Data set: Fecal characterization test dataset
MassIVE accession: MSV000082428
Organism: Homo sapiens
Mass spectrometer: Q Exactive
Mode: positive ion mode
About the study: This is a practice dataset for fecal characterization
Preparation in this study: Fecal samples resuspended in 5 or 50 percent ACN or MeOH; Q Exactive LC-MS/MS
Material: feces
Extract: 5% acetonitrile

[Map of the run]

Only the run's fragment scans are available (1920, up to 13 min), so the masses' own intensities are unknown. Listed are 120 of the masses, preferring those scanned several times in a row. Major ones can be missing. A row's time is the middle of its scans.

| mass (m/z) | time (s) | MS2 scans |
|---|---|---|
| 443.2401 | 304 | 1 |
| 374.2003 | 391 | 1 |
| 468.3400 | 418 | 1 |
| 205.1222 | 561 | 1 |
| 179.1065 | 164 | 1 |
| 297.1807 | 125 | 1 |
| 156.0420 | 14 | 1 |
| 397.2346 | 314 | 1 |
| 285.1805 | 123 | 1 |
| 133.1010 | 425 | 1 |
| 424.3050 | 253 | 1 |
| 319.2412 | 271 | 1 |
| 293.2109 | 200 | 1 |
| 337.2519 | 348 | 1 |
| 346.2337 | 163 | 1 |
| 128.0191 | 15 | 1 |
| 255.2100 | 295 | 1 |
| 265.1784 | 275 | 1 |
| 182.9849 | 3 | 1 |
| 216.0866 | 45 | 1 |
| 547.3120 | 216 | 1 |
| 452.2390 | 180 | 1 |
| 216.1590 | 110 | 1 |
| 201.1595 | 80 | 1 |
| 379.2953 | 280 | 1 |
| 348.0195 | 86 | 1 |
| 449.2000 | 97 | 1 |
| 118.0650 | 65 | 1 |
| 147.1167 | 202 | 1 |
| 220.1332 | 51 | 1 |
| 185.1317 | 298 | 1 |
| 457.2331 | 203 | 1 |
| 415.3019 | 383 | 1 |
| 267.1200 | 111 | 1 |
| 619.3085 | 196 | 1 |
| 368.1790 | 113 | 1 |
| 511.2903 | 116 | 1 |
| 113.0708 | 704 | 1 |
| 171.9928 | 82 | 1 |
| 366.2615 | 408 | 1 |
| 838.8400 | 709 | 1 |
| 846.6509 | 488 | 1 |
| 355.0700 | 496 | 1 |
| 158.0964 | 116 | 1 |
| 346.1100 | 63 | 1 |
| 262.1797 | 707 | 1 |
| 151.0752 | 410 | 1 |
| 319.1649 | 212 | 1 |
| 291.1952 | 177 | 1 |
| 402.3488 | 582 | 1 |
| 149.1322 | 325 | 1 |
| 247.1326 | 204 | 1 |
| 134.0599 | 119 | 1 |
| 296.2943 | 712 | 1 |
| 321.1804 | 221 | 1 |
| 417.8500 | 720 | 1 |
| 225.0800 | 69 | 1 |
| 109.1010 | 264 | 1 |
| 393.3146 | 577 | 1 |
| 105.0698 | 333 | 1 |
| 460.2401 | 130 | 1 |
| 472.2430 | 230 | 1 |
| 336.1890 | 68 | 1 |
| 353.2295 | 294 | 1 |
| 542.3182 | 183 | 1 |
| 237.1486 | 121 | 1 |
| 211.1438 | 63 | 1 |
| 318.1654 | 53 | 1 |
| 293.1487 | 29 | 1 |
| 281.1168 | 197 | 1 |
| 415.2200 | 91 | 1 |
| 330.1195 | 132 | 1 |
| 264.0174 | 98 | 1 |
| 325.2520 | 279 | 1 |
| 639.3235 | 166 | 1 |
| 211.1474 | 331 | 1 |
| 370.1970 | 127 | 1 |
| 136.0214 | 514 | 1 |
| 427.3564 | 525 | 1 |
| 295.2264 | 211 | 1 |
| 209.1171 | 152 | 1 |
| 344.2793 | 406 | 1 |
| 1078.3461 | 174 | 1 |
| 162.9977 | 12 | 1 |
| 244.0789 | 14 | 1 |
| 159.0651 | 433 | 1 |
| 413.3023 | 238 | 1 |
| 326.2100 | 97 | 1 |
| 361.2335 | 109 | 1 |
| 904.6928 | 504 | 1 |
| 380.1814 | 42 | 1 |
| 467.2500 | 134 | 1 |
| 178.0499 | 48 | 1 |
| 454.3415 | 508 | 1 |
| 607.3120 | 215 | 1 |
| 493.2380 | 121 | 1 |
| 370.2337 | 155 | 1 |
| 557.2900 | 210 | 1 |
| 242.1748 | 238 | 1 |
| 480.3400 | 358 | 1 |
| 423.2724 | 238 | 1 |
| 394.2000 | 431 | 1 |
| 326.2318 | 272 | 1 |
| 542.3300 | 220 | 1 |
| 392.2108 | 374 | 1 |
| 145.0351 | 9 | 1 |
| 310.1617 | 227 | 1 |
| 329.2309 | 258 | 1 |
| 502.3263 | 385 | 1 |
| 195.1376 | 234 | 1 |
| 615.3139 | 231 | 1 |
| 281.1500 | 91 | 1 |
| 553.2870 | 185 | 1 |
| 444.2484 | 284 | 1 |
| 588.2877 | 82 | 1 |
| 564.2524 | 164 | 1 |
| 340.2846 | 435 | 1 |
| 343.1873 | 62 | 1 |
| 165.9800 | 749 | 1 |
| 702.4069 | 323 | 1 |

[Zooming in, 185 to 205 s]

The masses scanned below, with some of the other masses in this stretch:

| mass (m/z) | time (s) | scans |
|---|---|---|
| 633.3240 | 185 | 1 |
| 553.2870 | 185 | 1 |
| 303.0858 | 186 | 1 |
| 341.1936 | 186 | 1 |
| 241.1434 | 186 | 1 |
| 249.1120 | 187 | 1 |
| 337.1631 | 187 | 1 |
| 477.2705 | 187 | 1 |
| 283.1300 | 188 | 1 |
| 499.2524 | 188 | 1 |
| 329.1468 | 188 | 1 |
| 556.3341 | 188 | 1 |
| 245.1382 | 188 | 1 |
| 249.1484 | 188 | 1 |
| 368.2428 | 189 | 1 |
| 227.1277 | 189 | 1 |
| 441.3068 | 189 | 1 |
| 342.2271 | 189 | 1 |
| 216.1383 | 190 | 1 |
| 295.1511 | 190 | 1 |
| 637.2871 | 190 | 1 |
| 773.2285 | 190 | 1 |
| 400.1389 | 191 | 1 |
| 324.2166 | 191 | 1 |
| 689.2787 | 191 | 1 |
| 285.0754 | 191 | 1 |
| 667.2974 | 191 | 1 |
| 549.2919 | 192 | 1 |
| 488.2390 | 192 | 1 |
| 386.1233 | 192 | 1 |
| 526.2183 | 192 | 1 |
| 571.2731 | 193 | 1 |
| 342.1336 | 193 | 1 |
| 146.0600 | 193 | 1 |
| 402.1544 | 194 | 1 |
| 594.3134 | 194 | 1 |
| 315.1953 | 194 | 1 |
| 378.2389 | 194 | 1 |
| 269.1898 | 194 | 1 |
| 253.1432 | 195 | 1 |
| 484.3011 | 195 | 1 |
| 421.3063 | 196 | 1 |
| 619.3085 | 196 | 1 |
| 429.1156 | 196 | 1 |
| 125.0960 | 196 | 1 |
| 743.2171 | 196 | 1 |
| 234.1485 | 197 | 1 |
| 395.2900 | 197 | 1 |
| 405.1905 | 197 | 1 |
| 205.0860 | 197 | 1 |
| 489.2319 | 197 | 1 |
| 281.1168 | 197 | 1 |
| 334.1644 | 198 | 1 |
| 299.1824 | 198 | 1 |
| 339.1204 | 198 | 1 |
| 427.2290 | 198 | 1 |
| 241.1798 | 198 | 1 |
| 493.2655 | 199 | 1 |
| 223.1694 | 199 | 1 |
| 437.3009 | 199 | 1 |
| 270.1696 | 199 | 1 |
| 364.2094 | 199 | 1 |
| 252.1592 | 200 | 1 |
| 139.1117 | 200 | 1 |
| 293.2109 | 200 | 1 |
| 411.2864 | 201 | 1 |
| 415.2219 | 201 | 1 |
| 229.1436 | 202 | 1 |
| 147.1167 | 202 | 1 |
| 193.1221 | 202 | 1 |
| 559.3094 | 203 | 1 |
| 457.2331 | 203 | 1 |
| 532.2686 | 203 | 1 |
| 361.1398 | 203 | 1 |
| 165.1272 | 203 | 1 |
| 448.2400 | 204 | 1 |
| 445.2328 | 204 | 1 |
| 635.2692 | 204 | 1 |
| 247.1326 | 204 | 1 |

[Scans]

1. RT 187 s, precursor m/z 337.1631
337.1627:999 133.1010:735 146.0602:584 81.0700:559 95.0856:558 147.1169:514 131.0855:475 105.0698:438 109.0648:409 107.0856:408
Small ions: 147.1169 C11H15+, 133.1010 C10H13+, 131.0855 C10H11+, 109.0648 C7H9O+, 107.0856 C8H11+, 105.0698 C8H9+, 95.0856 C7H11+, 81.0700 C6H9+.

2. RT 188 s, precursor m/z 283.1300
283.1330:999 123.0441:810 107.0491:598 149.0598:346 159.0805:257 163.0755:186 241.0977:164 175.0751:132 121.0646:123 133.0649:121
Likely formula C18H18O3 ([M+H]+, ion C18H19O3+).
Peak assignments: m/z 107.0491 C7H7O+; m/z 121.0646 C8H9O+; m/z 123.0441 C7H7O2+; m/z 133.0649 C9H9O+; m/z 149.0598 C9H9O2+; m/z 159.0805 C11H11O+; m/z 163.0755 C10H11O2+; m/z 175.0751 C11H11O2+; m/z 283.1330 C18H19O3+ (precursor)
Candidates for C18H18O3 [M+H]+, with the chance of each: Oc1ccc(C2Oc3ccc(O)cc3C3CCCC32)cc1 0.16; none of these 0.84

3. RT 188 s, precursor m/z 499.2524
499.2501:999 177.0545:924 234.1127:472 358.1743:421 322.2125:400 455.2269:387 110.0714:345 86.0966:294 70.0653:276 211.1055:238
Likely formula C24H36N4O6 ([M+Na]+, ion C24H36N4NaO6+).
Peak assignments: m/z 70.0653 C4H8N+; m/z 86.0966 C5H12N+; m/z 110.0714 C5H8N3+; m/z 177.0545 C10H9O3+; m/z 211.1055 C8H16N2NaO3+; m/z 234.1127 C13H16NO3+; m/z 322.2125 C17H28N3O3+; m/z 358.1743 C17H25N3NaO4+; m/z 499.2501 C24H36N4NaO6+ (precursor)

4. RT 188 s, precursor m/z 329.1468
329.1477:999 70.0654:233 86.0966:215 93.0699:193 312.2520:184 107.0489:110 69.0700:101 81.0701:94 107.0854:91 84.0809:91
Best ion formula, uncertain: C16H22N2NaO4+. Another ion of the same compound would help confirm this.
Peak assignments: m/z 69.0700 C5H9+; m/z 70.0654 C4H8N+; m/z 81.0701 C6H9+; m/z 84.0809 C5H10N+; m/z 86.0966 C5H12N+; m/z 93.0699 C7H9+; m/z 107.0489 C7H7O+; m/z 107.0854 C8H11+; m/z 329.1477 C16H22N2NaO4+ (precursor)

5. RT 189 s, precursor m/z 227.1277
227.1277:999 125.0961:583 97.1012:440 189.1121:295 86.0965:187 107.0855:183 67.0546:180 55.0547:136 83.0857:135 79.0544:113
Small ions: 125.0961 C8H13O+, 107.0855 C8H11+, 97.1012 C7H13+, 86.0965 C5H12N+, 83.0857 C6H11+, 79.0544 C6H7+, 67.0546 C5H7+, 55.0547 C4H7+.

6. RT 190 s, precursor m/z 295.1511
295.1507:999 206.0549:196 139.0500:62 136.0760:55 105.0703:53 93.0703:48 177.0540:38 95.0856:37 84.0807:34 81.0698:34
Small ions: 105.0703 C8H9+, 95.0856 C7H11+, 93.0703 C7H9+, 84.0807 C5H10N+, 81.0698 C6H9+.

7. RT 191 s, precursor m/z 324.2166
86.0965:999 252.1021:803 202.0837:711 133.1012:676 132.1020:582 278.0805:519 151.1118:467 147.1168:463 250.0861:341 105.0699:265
[M+H]+ of C18H29NO4; probably JA-L-Ile, CCC=CCC1C(=O)CCC1CC(=O)NC(C(=O)O)C(C)CC or a near isomer. Likely class: Carboxylic acids and derivatives.
Peak assignments: m/z 86.0965 C5H12N+; m/z 105.0699 C8H9+; m/z 132.1020 C6H14NO2+; m/z 133.1012 C10H13+; m/z 147.1168 C11H15+; m/z 151.1118 C10H15O+

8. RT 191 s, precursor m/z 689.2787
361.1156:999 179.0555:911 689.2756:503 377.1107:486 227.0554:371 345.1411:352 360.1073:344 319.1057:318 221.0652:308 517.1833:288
Best ion formula, uncertain: C34H42N4NaO10+.
Peak assignments: m/z 319.1057 C17H16N2NaO3+; m/z 360.1073 C18H18NO7+; m/z 689.2756 C34H42N4NaO10+ (precursor)
Candidates for C34H42N4O10 [M+Na]+, with the chance of each: COC(=O)C1C(=O)c2c([nH]c(CC3NC(=O)C(C)=C3CCO)c2C)C1c1[nH]c(CC2NC(=O)C(C(O)CO)=C2C)c(C)c1CCC(=O)O (in silico) 0.14; none of these 0.86

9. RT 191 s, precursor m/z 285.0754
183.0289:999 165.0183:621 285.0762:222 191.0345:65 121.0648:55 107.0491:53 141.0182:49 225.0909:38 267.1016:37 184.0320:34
Likely formula C16H12O5 ([M+H]+, ion C16H13O5+).
Peak assignments: m/z 107.0491 C7H7O+; m/z 121.0648 C8H9O+; m/z 141.0182 C6H5O4+; m/z 165.0183 C8H5O4+; m/z 183.0289 C8H7O5+; m/z 191.0345 C10H7O4+ (loss of C6H6O); m/z 285.0762 C16H13O5+ (precursor)

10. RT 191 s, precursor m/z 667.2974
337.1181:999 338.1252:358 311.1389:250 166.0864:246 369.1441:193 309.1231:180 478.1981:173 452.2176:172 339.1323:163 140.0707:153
Best ion formula, uncertain: C34H43N4O10+.
Peak assignments: m/z 140.0707 C7H10NO2+; m/z 166.0864 C9H12NO2+; m/z 309.1231 C18H17N2O3+; m/z 311.1389 C18H19N2O3+; m/z 337.1181 C19H17N2O4+; m/z 338.1252 C19H18N2O4+•; m/z 339.1323 C16H21NO7+•; m/z 369.1441 C20H21N2O5+; m/z 452.2176 C25H30N3O5+; m/z 478.1981 C26H28N3O6+

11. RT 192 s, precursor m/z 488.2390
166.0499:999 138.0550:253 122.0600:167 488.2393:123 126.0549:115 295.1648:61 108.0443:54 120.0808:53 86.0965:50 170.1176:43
Small ions: 138.0550 C7H8NO2+, 126.0549 C6H8NO2+, 122.0600 C7H8NO+, 120.0808 C8H10N+, 108.0443 C6H6NO+, 86.0965 C5H12N+. Formula candidates: C25H34N3O7+, score 0.23.

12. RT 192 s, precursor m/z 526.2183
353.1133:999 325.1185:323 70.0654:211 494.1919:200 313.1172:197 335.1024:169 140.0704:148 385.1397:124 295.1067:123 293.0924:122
Best ion formula, uncertain: C27H32N3O8+.
Peak assignments: m/z 70.0654 C4H8N+; m/z 140.0704 C7H10NO2+; m/z 293.0924 C17H13N2O3+; m/z 295.1067 C17H15N2O3+; m/z 313.1172 C17H17N2O4+; m/z 325.1185 C18H17N2O4+; m/z 335.1024 C19H15N2O4+; m/z 353.1133 C19H17N2O5+; m/z 385.1397 C20H21N2O6+; m/z 494.1919 C26H28N3O7+ (loss of CH4O)

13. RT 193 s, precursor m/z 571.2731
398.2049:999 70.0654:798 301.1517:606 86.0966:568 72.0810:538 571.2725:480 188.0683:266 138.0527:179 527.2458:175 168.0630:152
Best ion formula, uncertain: C27H40N4NaO8+. Another ion of the same compound would help confirm this.
Peak assignments: m/z 70.0654 C4H8N+; m/z 72.0810 C4H10N+; m/z 86.0966 C5H12N+; m/z 138.0527 C5H9NNaO2+; m/z 168.0630 C6H11NNaO3+; m/z 188.0683 C9H11NNaO2+; m/z 398.2049 C20H29N3NaO4+; m/z 527.2458 C25H36N4NaO7+ (loss of C2H4O); m/z 571.2725 C27H40N4NaO8+ (precursor)

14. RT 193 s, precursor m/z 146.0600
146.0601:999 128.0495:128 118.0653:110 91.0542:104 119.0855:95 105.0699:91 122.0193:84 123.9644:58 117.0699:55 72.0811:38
The ion is C9H8NO+.

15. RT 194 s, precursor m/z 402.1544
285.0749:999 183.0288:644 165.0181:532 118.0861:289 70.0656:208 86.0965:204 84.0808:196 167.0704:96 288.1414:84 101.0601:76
Best ion formula, uncertain: C21H24NO7+.
Peak assignments: m/z 101.0601 C5H9O2+; m/z 165.0181 C8H5O4+; m/z 167.0704 C9H11O3+; m/z 183.0288 C8H7O5+; m/z 285.0749 C16H13O5+

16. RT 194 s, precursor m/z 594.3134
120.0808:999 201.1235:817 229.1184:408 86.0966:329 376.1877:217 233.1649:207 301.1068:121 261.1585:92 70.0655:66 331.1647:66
Tentatively CC(C)CC(NC(=O)C(NC(=O)C(N)CCC(=O)O)C(C)C)C(=O)NC(Cc1ccccc1)C(=O)NC(CO)C(=O)O or a related isomer (C28H43N5O9, [M+H]+). Likely class: Polypeptides.
Peak assignments: m/z 70.0655 C4H8N+; m/z 86.0966 C5H12N+; m/z 120.0808 C8H10N+; m/z 201.1235 C9H17N2O3+; m/z 229.1184 C10H17N2O4+; m/z 233.1649 C14H21N2O+; m/z 301.1068 C17H17O5+; m/z 331.1647 C18H23N2O4+; m/z 376.1877 C19H26N3O5+

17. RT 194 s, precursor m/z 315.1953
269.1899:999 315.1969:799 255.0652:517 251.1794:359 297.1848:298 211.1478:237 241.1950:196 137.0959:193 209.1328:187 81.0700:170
Mass differences fit H2O to 297.1848, CH2O2 to 269.1899, CH2O2 + H2O to 251.1794, C2H2O3 to 241.1950. Small ions: 137.0959 C9H13O+, 81.0700 C6H9+.

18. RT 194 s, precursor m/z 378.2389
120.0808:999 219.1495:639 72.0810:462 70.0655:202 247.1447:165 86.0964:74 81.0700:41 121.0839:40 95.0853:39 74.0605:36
Tentatively Phe-Leu-Val, CC(C)CC(NC(=O)C(N)Cc1ccccc1)C(=O)NC(C(=O)O)C(C)C or a related isomer (C20H31N3O4, [M+H]+). Likely class: Polypeptides.
Peak assignments: m/z 70.0655 C4H8N+; m/z 72.0810 C4H10N+; m/z 81.0700 C6H9+; m/z 86.0964 C5H12N+; m/z 120.0808 C8H10N+; m/z 219.1495 C13H19N2O+; m/z 247.1447 C14H19N2O2+

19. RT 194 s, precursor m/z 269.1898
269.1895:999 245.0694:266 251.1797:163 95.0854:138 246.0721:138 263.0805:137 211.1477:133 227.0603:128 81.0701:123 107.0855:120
Mass differences fit H2O to 251.1797. Small ions: 107.0855 C8H11+, 95.0854 C7H11+, 81.0701 C6H9+.

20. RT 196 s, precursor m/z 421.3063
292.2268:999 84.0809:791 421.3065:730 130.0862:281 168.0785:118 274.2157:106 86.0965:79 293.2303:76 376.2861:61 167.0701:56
Best ion formula, uncertain: C24H41N2O4+.
Peak assignments: m/z 84.0809 C5H10N+; m/z 86.0965 C5H12N+; m/z 130.0862 C6H12NO2+; m/z 167.0701 C9H11O3+; m/z 168.0785 C9H12O3+•; m/z 274.2157 C18H28NO+; m/z 292.2268 C18H30NO2+; m/z 376.2861 C23H38NO3+ (loss of CH3NO); m/z 421.3065 C24H41N2O4+ (precursor)

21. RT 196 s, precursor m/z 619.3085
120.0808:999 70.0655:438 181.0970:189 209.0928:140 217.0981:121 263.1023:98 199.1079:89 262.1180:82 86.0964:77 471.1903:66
Likely formula C29H42N6O9 ([M+H]+, ion C29H43N6O9+).
Peak assignments: m/z 70.0655 C4H8N+; m/z 86.0964 C5H12N+; m/z 120.0808 C8H10N+; m/z 181.0970 C9H13N2O2+; m/z 199.1079 C9H15N2O3+; m/z 209.0928 C10H13N2O3+; m/z 217.0981 C12H13N2O2+; m/z 262.1180 C13H16N3O3+; m/z 263.1023 C13H15N2O4+

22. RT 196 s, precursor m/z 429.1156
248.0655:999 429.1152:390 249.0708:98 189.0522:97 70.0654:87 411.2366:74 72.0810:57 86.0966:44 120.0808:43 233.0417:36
Small ions: 72.0810 C4H10N+, 70.0654 C4H8N+.

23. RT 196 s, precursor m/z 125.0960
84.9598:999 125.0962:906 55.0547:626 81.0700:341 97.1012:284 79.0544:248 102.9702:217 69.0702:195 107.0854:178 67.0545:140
Likely formula C8H12O ([M+H]+, ion C8H13O+).
Peak assignments: m/z 55.0547 C4H7+ (loss of C4H6O); m/z 67.0545 C5H7+ (loss of C3H6O); m/z 69.0702 C5H9+ (loss of C3H4O); m/z 79.0544 C6H7+ (loss of C2H6O); m/z 81.0700 C6H9+ (loss of C2H4O); m/z 97.1012 C7H13+ (loss of CO); m/z 107.0854 C8H11+ (loss of H2O); m/z 125.0962 C8H13O+ (precursor)

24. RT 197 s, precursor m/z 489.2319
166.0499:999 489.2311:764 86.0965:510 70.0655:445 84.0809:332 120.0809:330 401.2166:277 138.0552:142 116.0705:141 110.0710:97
Small ions: 138.0552 C7H8NO2+, 120.0809 C8H10N+, 116.0705 C5H10NO2+, 110.0710 C5H8N3+, 86.0965 C5H12N+, 84.0809 C5H10N+, 70.0655 C4H8N+.

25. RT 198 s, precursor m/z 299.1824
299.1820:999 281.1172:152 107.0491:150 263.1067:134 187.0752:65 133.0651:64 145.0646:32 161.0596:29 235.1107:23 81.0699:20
Small ions: 81.0699 C6H9+.

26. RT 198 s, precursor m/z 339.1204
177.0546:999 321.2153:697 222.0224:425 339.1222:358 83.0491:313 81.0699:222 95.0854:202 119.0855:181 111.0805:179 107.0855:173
Best ion formula, uncertain: C18H20NaO5+. Another ion of the same compound would help confirm this.
Peak assignments: m/z 81.0699 C6H9+; m/z 83.0491 C5H7O+; m/z 95.0854 C7H11+; m/z 107.0855 C8H11+; m/z 111.0805 C7H11O+; m/z 119.0855 C9H11+; m/z 177.0546 C10H9O3+; m/z 339.1222 C18H20NaO5+ (precursor)

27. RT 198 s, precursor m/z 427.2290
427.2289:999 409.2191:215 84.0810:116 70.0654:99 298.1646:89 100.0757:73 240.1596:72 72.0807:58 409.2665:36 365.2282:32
Mass differences fit H2O to 409.2191. Small ions: 100.0757 C5H10NO+, 84.0810 C5H10N+, 72.0807 C4H10N+, 70.0654 C4H8N+.

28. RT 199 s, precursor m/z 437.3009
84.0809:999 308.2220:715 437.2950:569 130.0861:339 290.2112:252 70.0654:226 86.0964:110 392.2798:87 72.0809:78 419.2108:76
Formula candidates: C24H41N2O5+, score 0.63. If C24H41N2O5+: assigned product ions: 392.2798 C23H38NO4+, 308.2220 C18H30NO3+, 290.2112 C18H28NO2+, 130.0861 C6H12NO2+, 86.0964 C5H12N+, 84.0809 C5H10N+, 72.0809 C4H10N+, 70.0654 C4H8N+.

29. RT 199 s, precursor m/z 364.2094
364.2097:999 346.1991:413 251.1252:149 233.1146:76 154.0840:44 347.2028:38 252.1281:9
Likely formula C18H31NO5 ([M+Na]+, ion C18H31NNaO5+).
Peak assignments: m/z 154.0840 C6H13NNaO2+; m/z 233.1146 C12H18NaO3+; m/z 251.1252 C12H20NaO4+; m/z 346.1991 C18H29NNaO4+ (loss of H2O); m/z 364.2097 C18H31NNaO5+ (precursor)

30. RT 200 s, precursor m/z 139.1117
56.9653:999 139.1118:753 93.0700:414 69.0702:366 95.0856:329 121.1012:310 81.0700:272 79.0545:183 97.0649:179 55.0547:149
The ion is C9H15O+.
Peak assignments: m/z 55.0547 C4H7+ (loss of C5H8O); m/z 69.0702 C5H9+ (loss of C4H6O); m/z 79.0545 C6H7+ (loss of C3H8O); m/z 81.0700 C6H9+ (loss of C3H6O); m/z 93.0700 C7H9+ (loss of C2H6O); m/z 95.0856 C7H11+ (loss of C2H4O); m/z 97.0649 C6H9O+ (loss of C3H6); m/z 121.1012 C9H13+ (loss of H2O); m/z 139.1118 C9H15O+ (precursor)
Candidates, with the chance of each: Trans,cis-2,6-Nonadienal, CCC=CCCC=CC=O as [M+H]+ 0.10; 4-Hydroxynonenal, CCCCCC(O)C=CC=O as [M+H-H2O]+ 0.05; 2-prop-2-enylcyclohexan-1-one, C=CCC1CCCCC1=O as [M+H]+ 0.03; none of these 0.82

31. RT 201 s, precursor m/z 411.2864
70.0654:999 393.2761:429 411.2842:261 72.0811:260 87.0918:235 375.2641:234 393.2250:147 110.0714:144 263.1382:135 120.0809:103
Likely formula C22H38N2O5 ([M+H]+, ion C22H39N2O5+).
Peak assignments: m/z 70.0654 C4H8N+; m/z 72.0811 C4H10N+; m/z 87.0918 C4H11N2+; m/z 120.0809 C8H10N+; m/z 375.2641 C22H35N2O3+ (loss of 2 H2O); m/z 393.2761 C22H37N2O4+ (loss of H2O); m/z 411.2842 C22H39N2O5+ (precursor)

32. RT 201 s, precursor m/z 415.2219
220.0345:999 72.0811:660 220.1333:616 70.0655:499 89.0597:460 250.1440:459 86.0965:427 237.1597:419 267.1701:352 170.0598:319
Likely formula C23H30N2O5 ([M+H]+, ion C23H31N2O5+). Likely class: Phenols.
Peak assignments: m/z 70.0655 C4H8N+; m/z 72.0811 C4H10N+; m/z 86.0965 C5H12N+; m/z 170.0598 C11H8NO+; m/z 220.1333 C13H18NO2+; m/z 237.1597 C13H21N2O2+; m/z 250.1440 C14H20NO3+; m/z 267.1701 C14H23N2O3+
Candidates for C23H30N2O5 [M+H]+, with the chance of each: COc1cc(CCC(=O)NCCCCNC(=O)CCc2ccc(O)cc2)ccc1O (in silico) 0.22; none of these 0.78

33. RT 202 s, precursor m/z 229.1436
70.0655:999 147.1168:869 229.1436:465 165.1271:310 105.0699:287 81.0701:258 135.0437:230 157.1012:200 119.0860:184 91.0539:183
Mass differences fit CH2O2 + H2O to 165.1271. Small ions: 81.0701 C6H9+, 70.0655 C4H8N+.

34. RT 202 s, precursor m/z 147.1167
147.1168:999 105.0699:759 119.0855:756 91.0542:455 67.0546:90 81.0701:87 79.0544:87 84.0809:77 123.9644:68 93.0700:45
Mass differences fit C2H4 to 119.0855, C3H6 to 105.0699, C4H8 to 91.0542, C5H8 to 79.0544. Small ions: 119.0855 C9H11+, 105.0699 C8H9+, 93.0700 C7H9+, 91.0542 C7H7+, 81.0701 C6H9+, 79.0544 C6H7+, 67.0546 C5H7+.

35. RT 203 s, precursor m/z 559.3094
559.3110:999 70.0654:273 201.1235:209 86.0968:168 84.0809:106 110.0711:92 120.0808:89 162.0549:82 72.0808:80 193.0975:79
Small ions: 120.0808 C8H10N+, 110.0711 C5H8N3+, 86.0968 C5H12N+, 84.0809 C5H10N+, 72.0808 C4H10N+, 70.0654 C4H8N+.

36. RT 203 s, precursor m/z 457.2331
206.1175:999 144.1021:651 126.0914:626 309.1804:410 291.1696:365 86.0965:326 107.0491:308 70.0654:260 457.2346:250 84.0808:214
Best ion formula, uncertain: C25H33N2O6+.
Peak assignments: m/z 70.0654 C4H8N+; m/z 84.0808 C5H10N+; m/z 86.0965 C5H12N+; m/z 107.0491 C7H7O+; m/z 126.0914 C7H12NO+; m/z 144.1021 C7H14NO2+; m/z 206.1175 C12H16NO2+; m/z 291.1696 C16H23N2O3+; m/z 309.1804 C16H25N2O4+; m/z 457.2346 C25H33N2O6+ (precursor)
Candidates for C25H32N2O6 [M+H]+, with the chance of each: O=C(O)CCCN(CCCNC(=O)CCc1ccc(O)cc1)C(=O)CCc1ccc(O)cc1 (in silico) 0.12; none of these 0.88

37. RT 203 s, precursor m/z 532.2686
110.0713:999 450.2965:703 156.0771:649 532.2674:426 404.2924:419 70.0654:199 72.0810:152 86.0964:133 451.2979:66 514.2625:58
Formula candidates: C24H42N3O8S+, score 0.56. The first would be C24H41N3O8S as [M+H]+. If C24H42N3O8S+: assigned product ions: 450.2965 C24H40N3O5+, 156.0771 C6H10N3O2+, 110.0713 C5H8N3+, 86.0964 C5H12N+, 72.0810 C4H10N+, 70.0654 C4H8N+.

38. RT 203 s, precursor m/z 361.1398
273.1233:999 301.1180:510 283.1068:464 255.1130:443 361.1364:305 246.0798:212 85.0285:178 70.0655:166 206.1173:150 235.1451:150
Likely formula C18H20N2O6 ([M+H]+, ion C18H21N2O6+).
Peak assignments: m/z 70.0655 C4H8N+; m/z 85.0285 C4H5O2+; m/z 206.1173 C12H16NO2+; m/z 246.0798 C16H10N2O+•; m/z 255.1130 C15H15N2O2+; m/z 273.1233 C15H17N2O3+ (loss of C3H4O3); m/z 283.1068 C16H15N2O3+ (loss of C2H6O3); m/z 301.1180 C16H17N2O4+ (loss of C2H4O2); m/z 361.1364 C18H21N2O6+ (precursor)

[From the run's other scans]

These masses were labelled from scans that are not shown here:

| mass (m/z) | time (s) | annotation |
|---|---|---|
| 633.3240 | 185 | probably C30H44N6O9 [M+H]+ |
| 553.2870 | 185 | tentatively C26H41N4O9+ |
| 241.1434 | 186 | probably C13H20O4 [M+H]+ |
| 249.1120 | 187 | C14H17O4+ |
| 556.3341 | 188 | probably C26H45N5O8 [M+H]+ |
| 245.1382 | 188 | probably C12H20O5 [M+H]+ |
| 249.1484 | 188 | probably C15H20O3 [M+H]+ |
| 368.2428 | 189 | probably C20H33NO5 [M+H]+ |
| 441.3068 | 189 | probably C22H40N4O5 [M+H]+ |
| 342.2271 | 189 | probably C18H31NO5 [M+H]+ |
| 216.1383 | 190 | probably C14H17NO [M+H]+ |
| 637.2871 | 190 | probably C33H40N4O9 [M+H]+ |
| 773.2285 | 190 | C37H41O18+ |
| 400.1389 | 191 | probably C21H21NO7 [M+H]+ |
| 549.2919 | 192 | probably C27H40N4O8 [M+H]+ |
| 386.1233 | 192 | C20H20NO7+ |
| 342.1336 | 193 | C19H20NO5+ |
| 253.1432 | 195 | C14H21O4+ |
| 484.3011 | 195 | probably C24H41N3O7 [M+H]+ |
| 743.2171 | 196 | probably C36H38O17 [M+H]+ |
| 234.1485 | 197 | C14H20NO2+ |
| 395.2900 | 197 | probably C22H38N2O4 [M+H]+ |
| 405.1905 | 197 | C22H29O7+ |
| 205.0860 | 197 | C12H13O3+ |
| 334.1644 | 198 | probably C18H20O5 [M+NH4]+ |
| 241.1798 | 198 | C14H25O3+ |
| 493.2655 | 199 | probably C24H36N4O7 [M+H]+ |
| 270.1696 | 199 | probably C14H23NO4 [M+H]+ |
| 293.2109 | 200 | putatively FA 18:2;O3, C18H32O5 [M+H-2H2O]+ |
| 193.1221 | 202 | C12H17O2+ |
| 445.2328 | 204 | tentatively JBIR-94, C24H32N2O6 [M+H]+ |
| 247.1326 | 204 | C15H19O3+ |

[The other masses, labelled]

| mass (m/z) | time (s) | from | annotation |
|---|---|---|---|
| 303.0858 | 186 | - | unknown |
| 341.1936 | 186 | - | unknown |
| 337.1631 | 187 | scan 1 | unknown |
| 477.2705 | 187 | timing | probably [M+H]+ of the molecule that gives 499.2524 (C24H36N4O6) |
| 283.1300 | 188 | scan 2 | probably C18H18O3 [M+H]+ |
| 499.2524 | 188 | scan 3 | probably C24H36N4O6 [M+Na]+ |
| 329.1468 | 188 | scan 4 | tentatively C16H22N2NaO4+ |
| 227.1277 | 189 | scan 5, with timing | probably [M+H-H2O]+ of the molecule that gives 245.1382 (C12H20O5) |
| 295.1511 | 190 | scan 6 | unknown |
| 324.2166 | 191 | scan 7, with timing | likely JA-L-Ile or an isomer, C18H29NO4 [M+H]+, though it may just be [M+H-H2O]+ of the molecule that gives 342.2271 (C18H31NO5) |
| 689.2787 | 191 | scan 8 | tentatively C34H42N4NaO10+ |
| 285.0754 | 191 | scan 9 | probably C16H12O5 [M+H]+ |
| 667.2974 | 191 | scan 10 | tentatively C34H43N4O10+ |
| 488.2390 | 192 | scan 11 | unknown |
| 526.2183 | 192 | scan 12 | tentatively C27H32N3O8+ |
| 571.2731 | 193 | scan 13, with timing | probably [M+Na]+ of the molecule that gives 549.2919 (C27H40N4O8) |
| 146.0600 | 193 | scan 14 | probably C9H8NO+ |
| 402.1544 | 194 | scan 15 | tentatively C21H24NO7+ |
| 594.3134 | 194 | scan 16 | tentatively CC(C)CC(NC(=O)C(NC(=O)C(N)CCC(=O)O)C(C)C)C(=O)NC(Cc1ccccc1)C(=O)NC(CO)C(=O)O or an isomer, C28H43N5O9 [M+H]+ |
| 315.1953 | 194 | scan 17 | unknown |
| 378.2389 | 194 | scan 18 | tentatively Phe-Leu-Val or an isomer, C20H31N3O4 [M+H]+ |
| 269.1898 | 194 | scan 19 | unknown |
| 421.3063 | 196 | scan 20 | tentatively C24H41N2O4+ |
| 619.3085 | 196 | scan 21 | probably C29H42N6O9 [M+H]+ |
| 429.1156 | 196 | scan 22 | unknown |
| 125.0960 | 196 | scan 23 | probably C8H12O [M+H]+ |
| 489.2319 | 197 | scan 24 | unknown |
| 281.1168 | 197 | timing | probably [M+H-2H2O]+ of the molecule that gives 334.1644 (C18H20O5) |
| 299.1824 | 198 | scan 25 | unknown |
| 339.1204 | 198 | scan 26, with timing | probably [M+Na]+ of the molecule that gives 334.1644 (C18H20O5) |
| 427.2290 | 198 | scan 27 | unknown |
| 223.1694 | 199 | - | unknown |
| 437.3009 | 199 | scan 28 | unknown |
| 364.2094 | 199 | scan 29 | probably C18H31NO5 [M+Na]+ |
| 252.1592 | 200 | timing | probably [M+H-H2O]+ of the molecule that gives 270.1696 (C14H23NO4) |
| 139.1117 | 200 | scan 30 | C9H15O+ |
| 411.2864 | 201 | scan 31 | probably C22H38N2O5 [M+H]+ |
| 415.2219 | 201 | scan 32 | probably C23H30N2O5 [M+H]+ |
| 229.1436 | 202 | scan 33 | unknown |
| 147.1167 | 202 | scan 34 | unknown |
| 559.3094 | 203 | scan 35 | unknown |
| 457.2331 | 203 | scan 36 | tentatively C25H33N2O6+ |
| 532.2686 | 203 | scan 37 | unknown |
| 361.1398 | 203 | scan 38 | probably C18H20N2O6 [M+H]+ |
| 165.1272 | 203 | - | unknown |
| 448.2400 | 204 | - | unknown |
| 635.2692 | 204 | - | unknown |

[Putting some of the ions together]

- At 188 s, 2 masses probably come from one molecule, C24H36N4O6: 499.2524 [M+Na]+ and 477.2705 [M+H]+.
- At 188 s, 2 masses probably come from one molecule, C12H20O5: 245.1382 [M+H]+ and 227.1277 [M+H-H2O]+.
- At 192 s, 2 masses probably come from one molecule, C27H40N4O8: 549.2919 [M+H]+ and 571.2731 [M+Na]+.
- At 198 s, 3 masses probably come from one molecule, C18H20O5: 334.1644 [M+NH4]+, 339.1204 [M+Na]+ and 281.1168 [M+H-2H2O]+.
- At 199 s, 2 masses probably come from one molecule, C14H23NO4: 270.1696 [M+H]+ and 252.1592 [M+H-H2O]+.